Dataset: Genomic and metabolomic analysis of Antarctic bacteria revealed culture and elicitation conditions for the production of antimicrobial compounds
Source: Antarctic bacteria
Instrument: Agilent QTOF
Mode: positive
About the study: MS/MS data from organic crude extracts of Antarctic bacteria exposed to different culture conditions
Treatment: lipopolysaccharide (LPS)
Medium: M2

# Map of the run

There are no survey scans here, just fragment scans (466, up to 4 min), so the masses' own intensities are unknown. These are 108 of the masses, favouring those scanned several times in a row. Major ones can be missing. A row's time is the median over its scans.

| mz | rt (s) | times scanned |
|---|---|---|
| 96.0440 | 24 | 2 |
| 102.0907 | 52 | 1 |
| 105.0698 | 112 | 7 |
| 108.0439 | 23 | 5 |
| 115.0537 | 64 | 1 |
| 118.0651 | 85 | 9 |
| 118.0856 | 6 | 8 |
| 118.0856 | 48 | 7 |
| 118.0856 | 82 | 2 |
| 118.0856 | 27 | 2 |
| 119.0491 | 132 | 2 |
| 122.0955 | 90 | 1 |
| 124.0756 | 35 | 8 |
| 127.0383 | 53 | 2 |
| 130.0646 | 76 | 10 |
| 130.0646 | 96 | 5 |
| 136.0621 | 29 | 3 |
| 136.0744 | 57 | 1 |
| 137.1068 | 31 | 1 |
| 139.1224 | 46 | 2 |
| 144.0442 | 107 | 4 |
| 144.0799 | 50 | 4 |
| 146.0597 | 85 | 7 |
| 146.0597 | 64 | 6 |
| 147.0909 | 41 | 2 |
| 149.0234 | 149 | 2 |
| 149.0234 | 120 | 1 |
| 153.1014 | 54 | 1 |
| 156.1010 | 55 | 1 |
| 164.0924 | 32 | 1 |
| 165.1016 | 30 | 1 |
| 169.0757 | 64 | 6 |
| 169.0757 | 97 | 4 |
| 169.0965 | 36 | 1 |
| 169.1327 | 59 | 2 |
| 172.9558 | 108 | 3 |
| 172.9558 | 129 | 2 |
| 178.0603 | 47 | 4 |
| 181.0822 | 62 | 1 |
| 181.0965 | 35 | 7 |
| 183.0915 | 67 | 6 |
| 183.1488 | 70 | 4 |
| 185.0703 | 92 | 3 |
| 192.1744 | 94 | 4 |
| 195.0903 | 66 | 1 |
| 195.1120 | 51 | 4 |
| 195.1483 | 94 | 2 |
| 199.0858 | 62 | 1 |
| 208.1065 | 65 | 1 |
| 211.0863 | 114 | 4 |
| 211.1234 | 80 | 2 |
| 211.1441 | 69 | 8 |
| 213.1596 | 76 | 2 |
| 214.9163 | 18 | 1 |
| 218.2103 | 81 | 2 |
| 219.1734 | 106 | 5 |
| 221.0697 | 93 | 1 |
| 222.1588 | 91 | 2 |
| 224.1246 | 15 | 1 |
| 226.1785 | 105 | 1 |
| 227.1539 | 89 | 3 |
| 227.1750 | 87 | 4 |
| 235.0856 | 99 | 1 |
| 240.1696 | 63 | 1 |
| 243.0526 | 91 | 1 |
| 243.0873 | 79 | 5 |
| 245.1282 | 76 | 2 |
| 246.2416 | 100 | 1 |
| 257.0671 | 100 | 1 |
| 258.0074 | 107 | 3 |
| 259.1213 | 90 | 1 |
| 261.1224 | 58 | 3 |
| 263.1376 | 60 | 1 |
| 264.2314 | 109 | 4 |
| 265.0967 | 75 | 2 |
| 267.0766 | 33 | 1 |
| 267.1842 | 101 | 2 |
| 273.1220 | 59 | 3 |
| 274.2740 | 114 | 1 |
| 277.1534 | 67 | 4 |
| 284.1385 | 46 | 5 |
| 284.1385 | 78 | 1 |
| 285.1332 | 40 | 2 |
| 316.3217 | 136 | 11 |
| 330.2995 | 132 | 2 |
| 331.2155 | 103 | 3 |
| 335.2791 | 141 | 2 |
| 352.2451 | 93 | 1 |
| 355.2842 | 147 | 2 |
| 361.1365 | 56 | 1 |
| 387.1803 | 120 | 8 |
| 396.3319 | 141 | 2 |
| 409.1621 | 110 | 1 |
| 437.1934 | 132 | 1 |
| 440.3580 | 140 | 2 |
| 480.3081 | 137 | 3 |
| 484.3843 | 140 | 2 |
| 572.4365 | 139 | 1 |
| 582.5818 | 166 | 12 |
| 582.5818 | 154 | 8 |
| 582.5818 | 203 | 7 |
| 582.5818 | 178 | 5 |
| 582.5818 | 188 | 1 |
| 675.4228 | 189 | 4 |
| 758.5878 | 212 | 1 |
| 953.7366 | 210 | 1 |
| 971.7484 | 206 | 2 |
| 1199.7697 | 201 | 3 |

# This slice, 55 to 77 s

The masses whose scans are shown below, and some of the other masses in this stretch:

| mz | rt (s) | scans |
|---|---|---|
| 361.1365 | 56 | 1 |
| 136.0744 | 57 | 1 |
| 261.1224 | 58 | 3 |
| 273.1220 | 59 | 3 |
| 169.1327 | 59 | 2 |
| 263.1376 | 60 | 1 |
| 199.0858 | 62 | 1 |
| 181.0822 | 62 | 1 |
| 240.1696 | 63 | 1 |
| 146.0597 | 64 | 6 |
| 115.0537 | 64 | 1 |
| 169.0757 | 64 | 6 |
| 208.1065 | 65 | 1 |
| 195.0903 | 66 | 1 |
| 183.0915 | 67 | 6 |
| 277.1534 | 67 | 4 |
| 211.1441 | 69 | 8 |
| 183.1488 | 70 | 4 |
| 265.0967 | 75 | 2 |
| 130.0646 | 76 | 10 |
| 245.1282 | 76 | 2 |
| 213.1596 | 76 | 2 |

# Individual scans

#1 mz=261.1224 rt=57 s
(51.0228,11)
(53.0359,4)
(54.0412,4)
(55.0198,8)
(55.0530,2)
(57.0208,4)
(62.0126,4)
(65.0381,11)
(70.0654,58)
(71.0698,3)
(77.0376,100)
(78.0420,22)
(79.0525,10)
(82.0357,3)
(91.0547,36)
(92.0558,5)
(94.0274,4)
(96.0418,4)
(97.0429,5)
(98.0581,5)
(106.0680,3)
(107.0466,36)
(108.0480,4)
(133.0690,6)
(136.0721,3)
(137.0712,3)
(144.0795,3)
[M+H]+ of C14H16N2O3: cyclo(tyrosyl-prolyl), O=C1NC(Cc2ccc(O)cc2)C(=O)N2CCCC12, or an isomer much like it. Class: Carboxylic acids and derivatives.
Peak formulas, by exact mass:
- 51.0228 C4H3+
- 65.0381 C5H5+
- 70.0654 C4H8N+
- 77.0376 C6H5+
- 79.0525 C6H7+
- 91.0547 C7H7+
- 94.0274 C5H4NO+
- 98.0581 C5H8NO+

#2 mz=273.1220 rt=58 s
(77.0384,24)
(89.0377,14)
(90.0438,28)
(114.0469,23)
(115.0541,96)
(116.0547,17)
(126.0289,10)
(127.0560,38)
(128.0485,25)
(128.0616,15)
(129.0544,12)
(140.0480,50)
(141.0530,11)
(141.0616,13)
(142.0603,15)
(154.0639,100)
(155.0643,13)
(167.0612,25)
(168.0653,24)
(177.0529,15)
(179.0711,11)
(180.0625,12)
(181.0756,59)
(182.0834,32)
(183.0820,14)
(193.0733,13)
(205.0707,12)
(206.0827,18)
Likely formula C15H16N2O3 ([M+H]+, ion C15H17N2O3+).
Peak formulas, by exact mass:
- 77.0384 C6H5+
- 89.0377 C7H5+
- 115.0541 C9H7+
- 128.0485 C9H6N+
- 140.0480 C10H6N+
- 154.0639 C11H8N+
- 167.0612 C11H7N2+
- 168.0653 C8H10NO3+
- 177.0529 C10H9O3+ loss of C5H8N2
- 179.0711 C10H11O3+ loss of C5H6N2
- 181.0756 C12H9N2+ loss of C3H8O3
Chance of each structure for C15H16N2O3 [M+H]+:
- OCC(O)C(O)Cc1nccc2c1[nH]c1ccccc12 (in silico): 0.11
- 4-(9H-Pyrido[3,4-b]indol-1-yl)-1,2,4-butanetriol, OCC(O)CC(O)c1nccc2c1[nH]c1ccccc12: 0.07
- none of these: 0.82

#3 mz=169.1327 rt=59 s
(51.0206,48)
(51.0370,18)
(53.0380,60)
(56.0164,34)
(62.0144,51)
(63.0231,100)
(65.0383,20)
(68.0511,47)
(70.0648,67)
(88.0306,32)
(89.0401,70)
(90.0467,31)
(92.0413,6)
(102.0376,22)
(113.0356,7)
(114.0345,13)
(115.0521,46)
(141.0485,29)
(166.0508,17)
The ion is C9H17N2O+. Another ion of the same compound would help confirm this.
Peak formulas, by exact mass:
- 53.0380 C4H5+
- 63.0231 C5H3+
- 65.0383 C5H5+
- 70.0648 C4H8N+ loss of C5H9NO

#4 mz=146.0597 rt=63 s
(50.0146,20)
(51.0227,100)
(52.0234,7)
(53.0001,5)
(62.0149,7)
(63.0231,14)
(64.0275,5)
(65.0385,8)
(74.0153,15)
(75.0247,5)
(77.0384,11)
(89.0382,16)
The ion is C9H8NO+.
Peak formulas, by exact mass:
- 51.0227 C4H3+ loss of C5H5NO
- 63.0231 C5H3+ loss of C4H5NO
- 65.0385 C5H5+ loss of C4H3NO
- 77.0384 C6H5+ loss of C3H3NO
- 89.0382 C7H5+ loss of C2H3NO

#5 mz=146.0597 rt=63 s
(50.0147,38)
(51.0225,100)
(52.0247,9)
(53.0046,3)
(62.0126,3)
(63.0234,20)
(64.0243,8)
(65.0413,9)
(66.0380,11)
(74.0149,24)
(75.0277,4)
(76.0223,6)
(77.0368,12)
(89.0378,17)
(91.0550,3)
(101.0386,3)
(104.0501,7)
The ion is C9H8NO+.
Peak formulas, by exact mass:
- 51.0225 C4H3+ loss of C5H5NO
- 63.0234 C5H3+ loss of C4H5NO
- 77.0368 C6H5+ loss of C3H3NO
- 89.0378 C7H5+ loss of C2H3NO
- 104.0501 C7H6N+ loss of C2H2O

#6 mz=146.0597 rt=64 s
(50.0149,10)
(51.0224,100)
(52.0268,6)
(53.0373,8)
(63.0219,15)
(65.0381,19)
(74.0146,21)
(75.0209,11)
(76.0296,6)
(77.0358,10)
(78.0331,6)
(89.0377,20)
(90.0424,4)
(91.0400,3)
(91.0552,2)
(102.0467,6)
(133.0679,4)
The ion is C9H8NO+.
Peak formulas, by exact mass:
- 51.0224 C4H3+ loss of C5H5NO
- 53.0373 C4H5+ loss of C5H3NO
- 63.0219 C5H3+ loss of C4H5NO
- 65.0381 C5H5+ loss of C4H3NO
- 78.0331 C5H4N+ loss of C4H4O
- 89.0377 C7H5+ loss of C2H3NO

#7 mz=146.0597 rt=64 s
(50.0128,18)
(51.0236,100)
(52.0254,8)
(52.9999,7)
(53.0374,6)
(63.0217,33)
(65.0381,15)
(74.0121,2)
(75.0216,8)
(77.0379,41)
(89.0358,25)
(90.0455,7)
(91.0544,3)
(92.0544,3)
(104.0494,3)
The ion is C9H8NO+.
Peak formulas, by exact mass:
- 51.0236 C4H3+ loss of C5H5NO
- 53.0374 C4H5+ loss of C5H3NO
- 63.0217 C5H3+ loss of C4H5NO
- 65.0381 C5H5+ loss of C4H3NO
- 77.0379 C6H5+ loss of C3H3NO

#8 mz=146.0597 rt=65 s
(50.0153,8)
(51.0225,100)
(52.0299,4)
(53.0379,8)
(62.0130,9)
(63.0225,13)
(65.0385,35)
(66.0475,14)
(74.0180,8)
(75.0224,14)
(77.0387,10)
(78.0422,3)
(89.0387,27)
The ion is C9H8NO+.
Peak formulas, by exact mass:
- 51.0225 C4H3+ loss of C5H5NO
- 53.0379 C4H5+ loss of C5H3NO
- 63.0225 C5H3+ loss of C4H5NO
- 65.0385 C5H5+ loss of C4H3NO
- 77.0387 C6H5+ loss of C3H3NO
- 89.0387 C7H5+ loss of C2H3NO

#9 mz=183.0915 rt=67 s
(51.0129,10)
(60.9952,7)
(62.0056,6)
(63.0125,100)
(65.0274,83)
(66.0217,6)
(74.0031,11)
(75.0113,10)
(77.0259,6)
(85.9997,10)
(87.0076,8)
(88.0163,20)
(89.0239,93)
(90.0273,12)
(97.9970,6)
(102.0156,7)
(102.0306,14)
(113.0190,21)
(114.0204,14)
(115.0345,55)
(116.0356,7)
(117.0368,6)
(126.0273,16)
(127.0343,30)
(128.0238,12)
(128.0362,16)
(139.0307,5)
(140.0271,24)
The ion is C12H11N2+. This scan alone may not settle the call. Much of the strong signal is not assigned to this ion.

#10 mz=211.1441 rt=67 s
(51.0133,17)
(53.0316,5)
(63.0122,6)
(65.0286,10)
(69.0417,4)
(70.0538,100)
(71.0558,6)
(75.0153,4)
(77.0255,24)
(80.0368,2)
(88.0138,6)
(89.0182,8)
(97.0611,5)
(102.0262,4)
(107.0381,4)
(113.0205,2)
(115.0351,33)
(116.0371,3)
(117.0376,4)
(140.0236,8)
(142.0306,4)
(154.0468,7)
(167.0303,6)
Best ion formula, uncertain: C11H19N2O2+. This scan alone may not settle the call.

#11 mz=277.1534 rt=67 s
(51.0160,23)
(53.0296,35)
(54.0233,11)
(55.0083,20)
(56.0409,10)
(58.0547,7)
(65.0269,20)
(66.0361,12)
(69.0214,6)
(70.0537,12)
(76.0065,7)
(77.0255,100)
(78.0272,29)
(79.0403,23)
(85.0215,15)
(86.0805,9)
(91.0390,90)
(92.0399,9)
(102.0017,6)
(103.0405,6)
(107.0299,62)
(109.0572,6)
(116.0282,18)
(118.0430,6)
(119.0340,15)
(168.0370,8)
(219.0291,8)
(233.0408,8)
The ion is C15H21N2O3+. This scan alone may not settle the call. Much of the strong signal is not assigned to this ion.

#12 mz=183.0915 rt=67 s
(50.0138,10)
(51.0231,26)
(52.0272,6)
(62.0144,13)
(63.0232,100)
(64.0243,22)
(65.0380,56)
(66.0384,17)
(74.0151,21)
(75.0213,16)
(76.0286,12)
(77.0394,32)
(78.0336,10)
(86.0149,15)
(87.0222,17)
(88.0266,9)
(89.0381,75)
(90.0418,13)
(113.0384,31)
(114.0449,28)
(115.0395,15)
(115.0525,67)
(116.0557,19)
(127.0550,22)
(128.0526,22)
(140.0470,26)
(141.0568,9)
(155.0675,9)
Tentatively Harman, Cc1nccc2c1[nH]c1ccccc12 (C12H10N2, [M+H]+).
Peak formulas, by exact mass:
- 51.0231 C4H3+
- 63.0232 C5H3+
- 65.0380 C5H5+
- 77.0394 C6H5+
- 78.0336 C5H4N+
- 89.0381 C7H5+ loss of C5H6N2
- 113.0384 C9H5+ loss of C3H6N2
- 115.0525 C9H7+ loss of C3H4N2
- 127.0550 C10H7+ loss of C2H4N2
Chance of each structure for C12H10N2 [M+H]+:
- Harman, Cc1nccc2c1[nH]c1ccccc12: 0.53
- Marinoquinoline A, Cc1nc2ccccc2c2cc[nH]c12: 0.03
- none of these: 0.44

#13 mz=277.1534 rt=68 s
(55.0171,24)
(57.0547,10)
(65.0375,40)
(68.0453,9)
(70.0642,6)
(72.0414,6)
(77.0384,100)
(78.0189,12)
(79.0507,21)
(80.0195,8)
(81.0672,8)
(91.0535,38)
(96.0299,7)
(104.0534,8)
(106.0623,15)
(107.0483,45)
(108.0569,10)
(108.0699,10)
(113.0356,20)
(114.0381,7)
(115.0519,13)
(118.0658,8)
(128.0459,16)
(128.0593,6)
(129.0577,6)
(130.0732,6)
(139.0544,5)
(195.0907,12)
Likely formula C15H20N2O3 ([M+H]+, ion C15H21N2O3+). Class: Carboxylic acids and derivatives. This scan alone may not settle the call.
Peak formulas, by exact mass:
- 55.0171 C3H3O+
- 65.0375 C5H5+
- 70.0642 C4H8N+
- 77.0384 C6H5+
- 78.0189 CH4NO3+
- 91.0535 C7H7+
- 107.0483 C7H7O+
- 113.0356 C4H5N2O2+
- 118.0658 C8H8N+
- 139.0544 C11H7+
- 195.0907 C13H11N2+
Chance of each structure for C15H20N2O3 [M+H]+:
- Cyclo(Tyr-Leu), CC(C)CC1NC(=O)C(Cc2ccc(O)cc2)NC1=O: 0.22
- none of these: 0.78

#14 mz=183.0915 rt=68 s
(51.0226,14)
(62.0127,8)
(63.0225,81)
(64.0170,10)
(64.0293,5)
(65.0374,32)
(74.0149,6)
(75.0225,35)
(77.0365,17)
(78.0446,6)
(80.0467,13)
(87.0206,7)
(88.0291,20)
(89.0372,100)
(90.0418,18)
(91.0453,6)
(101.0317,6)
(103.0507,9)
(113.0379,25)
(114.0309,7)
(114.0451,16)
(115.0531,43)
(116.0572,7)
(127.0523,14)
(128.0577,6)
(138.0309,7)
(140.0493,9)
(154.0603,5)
Tentatively Harman, Cc1nccc2c1[nH]c1ccccc12 (C12H10N2, [M+H]+).
Peak formulas, by exact mass:
- 51.0226 C4H3+
- 63.0225 C5H3+
- 64.0170 C4H2N+
- 65.0374 C5H5+
- 89.0372 C7H5+ loss of C5H6N2
- 113.0379 C9H5+ loss of C3H6N2
- 115.0531 C9H7+ loss of C3H4N2
- 127.0523 C10H7+ loss of C2H4N2
- 140.0493 C10H6N+ loss of C2H5N
Chance of each structure for C12H10N2 [M+H]+:
- Harman, Cc1nccc2c1[nH]c1ccccc12: 0.53
- Marinoquinoline A, Cc1nc2ccccc2c2cc[nH]c12: 0.03
- none of these: 0.44

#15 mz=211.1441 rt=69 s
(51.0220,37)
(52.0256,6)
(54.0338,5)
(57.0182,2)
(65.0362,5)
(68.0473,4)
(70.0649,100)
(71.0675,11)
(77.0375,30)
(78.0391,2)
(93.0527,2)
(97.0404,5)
[M+H]+ of C11H18N2O2; a weak lead is Cyclo(proline-leucine), CC(C)CC1NC(=O)C2CCCN2C1=O or something close to it. Class: Carboxylic acids and derivatives.
Peak formulas, by exact mass:
- 51.0220 C4H3+
- 54.0338 C3H4N+
- 70.0649 C4H8N+
- 77.0375 C6H5+
- 97.0404 C4H5N2O+

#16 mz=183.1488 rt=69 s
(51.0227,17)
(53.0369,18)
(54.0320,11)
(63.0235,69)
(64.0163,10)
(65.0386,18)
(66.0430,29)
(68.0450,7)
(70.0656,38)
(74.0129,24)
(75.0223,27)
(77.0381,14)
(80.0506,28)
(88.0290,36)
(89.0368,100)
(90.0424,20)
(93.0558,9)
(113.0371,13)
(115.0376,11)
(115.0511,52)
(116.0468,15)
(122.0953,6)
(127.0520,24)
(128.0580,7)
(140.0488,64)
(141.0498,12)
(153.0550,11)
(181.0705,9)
Likely formula C10H18N2O ([M+H]+, ion C10H19N2O+). This scan alone may not settle the call.
Peak formulas, by exact mass:
- 51.0227 C4H3+
- 53.0369 C4H5+
- 63.0235 C5H3+
- 64.0163 C4H2N+
- 65.0386 C5H5+
- 70.0656 C4H8N+
- 77.0381 C6H5+
- 80.0506 C5H6N+
- 89.0368 C7H5+
- 122.0953 C8H12N+ loss of C2H7NO

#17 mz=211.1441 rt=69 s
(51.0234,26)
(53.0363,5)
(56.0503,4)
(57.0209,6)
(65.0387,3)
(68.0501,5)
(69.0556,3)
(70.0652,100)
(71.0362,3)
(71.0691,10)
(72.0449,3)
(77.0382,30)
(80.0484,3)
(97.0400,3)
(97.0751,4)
[M+H]+ of C11H18N2O2; a weak lead is Cyclo(proline-leucine), CC(C)CC1NC(=O)C2CCCN2C1=O or something close to it. Class: Carboxylic acids and derivatives.
Peak formulas, by exact mass:
- 51.0234 C4H3+
- 56.0503 C3H6N+
- 68.0501 C4H6N+
- 70.0652 C4H8N+
- 77.0382 C6H5+
- 97.0751 C5H9N2+

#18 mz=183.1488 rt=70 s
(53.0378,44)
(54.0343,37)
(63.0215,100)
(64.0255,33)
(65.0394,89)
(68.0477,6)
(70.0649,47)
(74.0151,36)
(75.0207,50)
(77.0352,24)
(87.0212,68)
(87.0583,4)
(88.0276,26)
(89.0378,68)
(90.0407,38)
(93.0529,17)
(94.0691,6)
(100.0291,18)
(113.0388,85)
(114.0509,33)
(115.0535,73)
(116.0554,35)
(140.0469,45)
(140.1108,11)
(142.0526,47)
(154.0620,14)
Best ion formula, uncertain: C10H19N2O+. This scan alone may not settle the call. Much of the strong signal is not assigned to this ion.

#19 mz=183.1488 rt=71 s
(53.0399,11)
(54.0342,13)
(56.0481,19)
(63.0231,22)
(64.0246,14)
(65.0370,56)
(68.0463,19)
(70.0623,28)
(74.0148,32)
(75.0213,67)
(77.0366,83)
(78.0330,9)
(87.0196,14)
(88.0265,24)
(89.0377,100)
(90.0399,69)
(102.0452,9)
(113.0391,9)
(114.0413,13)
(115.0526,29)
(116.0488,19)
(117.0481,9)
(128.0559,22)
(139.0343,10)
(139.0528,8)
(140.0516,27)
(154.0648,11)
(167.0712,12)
Best ion formula, uncertain: C10H19N2O+. This scan alone may not settle the call. Much of the strong signal is not assigned to this ion.

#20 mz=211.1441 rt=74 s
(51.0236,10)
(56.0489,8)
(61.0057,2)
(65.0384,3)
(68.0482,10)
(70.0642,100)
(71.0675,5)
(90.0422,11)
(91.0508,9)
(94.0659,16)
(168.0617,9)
Likely formula C11H18N2O2 ([M+H]+, ion C11H19N2O2+).
Peak formulas, by exact mass:
- 51.0236 C4H3+
- 56.0489 C3H6N+
- 68.0482 C4H6N+
- 70.0642 C4H8N+
- 91.0508 C2H7N2O2+
- 94.0659 C6H8N+
Chance of each structure for C11H18N2O2 [M+H]+:
- tert-butyl (2R)-2-(cyanomethyl)pyrrolidine-1-carboxylate, CC(C)(C)OC(=O)N1CCCC1CC#N: 0.17
- Cyclo(proline-leucine), CC(C)CC1NC(=O)C2CCCN2C1=O: 0.12
- 1-[2-(pyrrolidine-1-carbonyl)pyrrolidin-1-yl]ethanone, CC(=O)N1CCCC1C(=O)N1CCCC1: 0.03
- none of these: 0.68

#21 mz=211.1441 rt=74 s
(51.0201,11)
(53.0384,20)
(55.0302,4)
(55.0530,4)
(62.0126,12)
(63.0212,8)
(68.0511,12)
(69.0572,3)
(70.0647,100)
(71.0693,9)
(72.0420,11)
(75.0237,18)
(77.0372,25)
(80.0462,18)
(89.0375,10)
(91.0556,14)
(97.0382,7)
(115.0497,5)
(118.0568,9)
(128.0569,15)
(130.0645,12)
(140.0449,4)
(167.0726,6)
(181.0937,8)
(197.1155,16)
Best ion formula, uncertain: C11H19N2O2+.
Peak formulas, by exact mass:
- 53.0384 C4H5+
- 55.0530 C4H7+
- 63.0212 C5H3+
- 70.0647 C4H8N+
- 77.0372 C6H5+
- 89.0375 C7H5+
- 91.0556 C7H7+
- 97.0382 C4H5N2O+
- 115.0497 C4H7N2O2+ loss of C7H12
- 130.0645 C9H8N+

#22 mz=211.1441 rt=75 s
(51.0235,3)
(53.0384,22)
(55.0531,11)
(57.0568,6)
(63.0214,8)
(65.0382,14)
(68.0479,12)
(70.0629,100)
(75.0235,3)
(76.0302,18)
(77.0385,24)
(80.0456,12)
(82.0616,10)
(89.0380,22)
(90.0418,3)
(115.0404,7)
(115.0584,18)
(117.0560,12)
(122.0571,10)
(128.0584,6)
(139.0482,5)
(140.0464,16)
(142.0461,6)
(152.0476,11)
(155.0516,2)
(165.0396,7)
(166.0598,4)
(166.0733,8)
The ion is C11H19N2O2+. This scan alone may not settle the call. Much of the strong signal is not assigned to this ion.

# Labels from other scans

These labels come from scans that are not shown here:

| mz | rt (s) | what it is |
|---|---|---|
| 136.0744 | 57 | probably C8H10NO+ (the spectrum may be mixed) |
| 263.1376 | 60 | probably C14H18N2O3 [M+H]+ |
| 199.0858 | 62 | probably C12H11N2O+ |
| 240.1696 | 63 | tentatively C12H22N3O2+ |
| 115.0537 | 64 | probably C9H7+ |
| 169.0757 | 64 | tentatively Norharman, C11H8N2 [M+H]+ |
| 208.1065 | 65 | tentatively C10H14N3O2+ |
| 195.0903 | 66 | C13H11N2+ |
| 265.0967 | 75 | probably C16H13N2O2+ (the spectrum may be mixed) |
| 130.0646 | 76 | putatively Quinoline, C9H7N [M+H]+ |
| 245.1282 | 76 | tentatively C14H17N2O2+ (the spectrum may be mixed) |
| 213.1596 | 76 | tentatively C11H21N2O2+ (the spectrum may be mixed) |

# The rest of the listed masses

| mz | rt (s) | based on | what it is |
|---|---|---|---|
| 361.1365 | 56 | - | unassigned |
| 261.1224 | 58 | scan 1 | cyclo(tyrosyl-prolyl) or an isomer, C14H16N2O3 [M+H]+ |
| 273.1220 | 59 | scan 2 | probably C15H16N2O3 [M+H]+ |
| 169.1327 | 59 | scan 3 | probably C9H17N2O+ |
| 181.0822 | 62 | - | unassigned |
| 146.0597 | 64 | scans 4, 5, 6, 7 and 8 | C9H8NO+ |
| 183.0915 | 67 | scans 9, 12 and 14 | tentatively Harman, C12H10N2 [M+H]+ |
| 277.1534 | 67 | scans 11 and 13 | probably C15H20N2O3 [M+H]+ |
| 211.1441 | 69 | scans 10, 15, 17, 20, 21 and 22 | tentatively Cyclo(proline-leucine) or an isomer, C11H18N2O2 [M+H]+ |
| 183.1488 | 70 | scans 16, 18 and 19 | probably C10H18N2O [M+H]+ |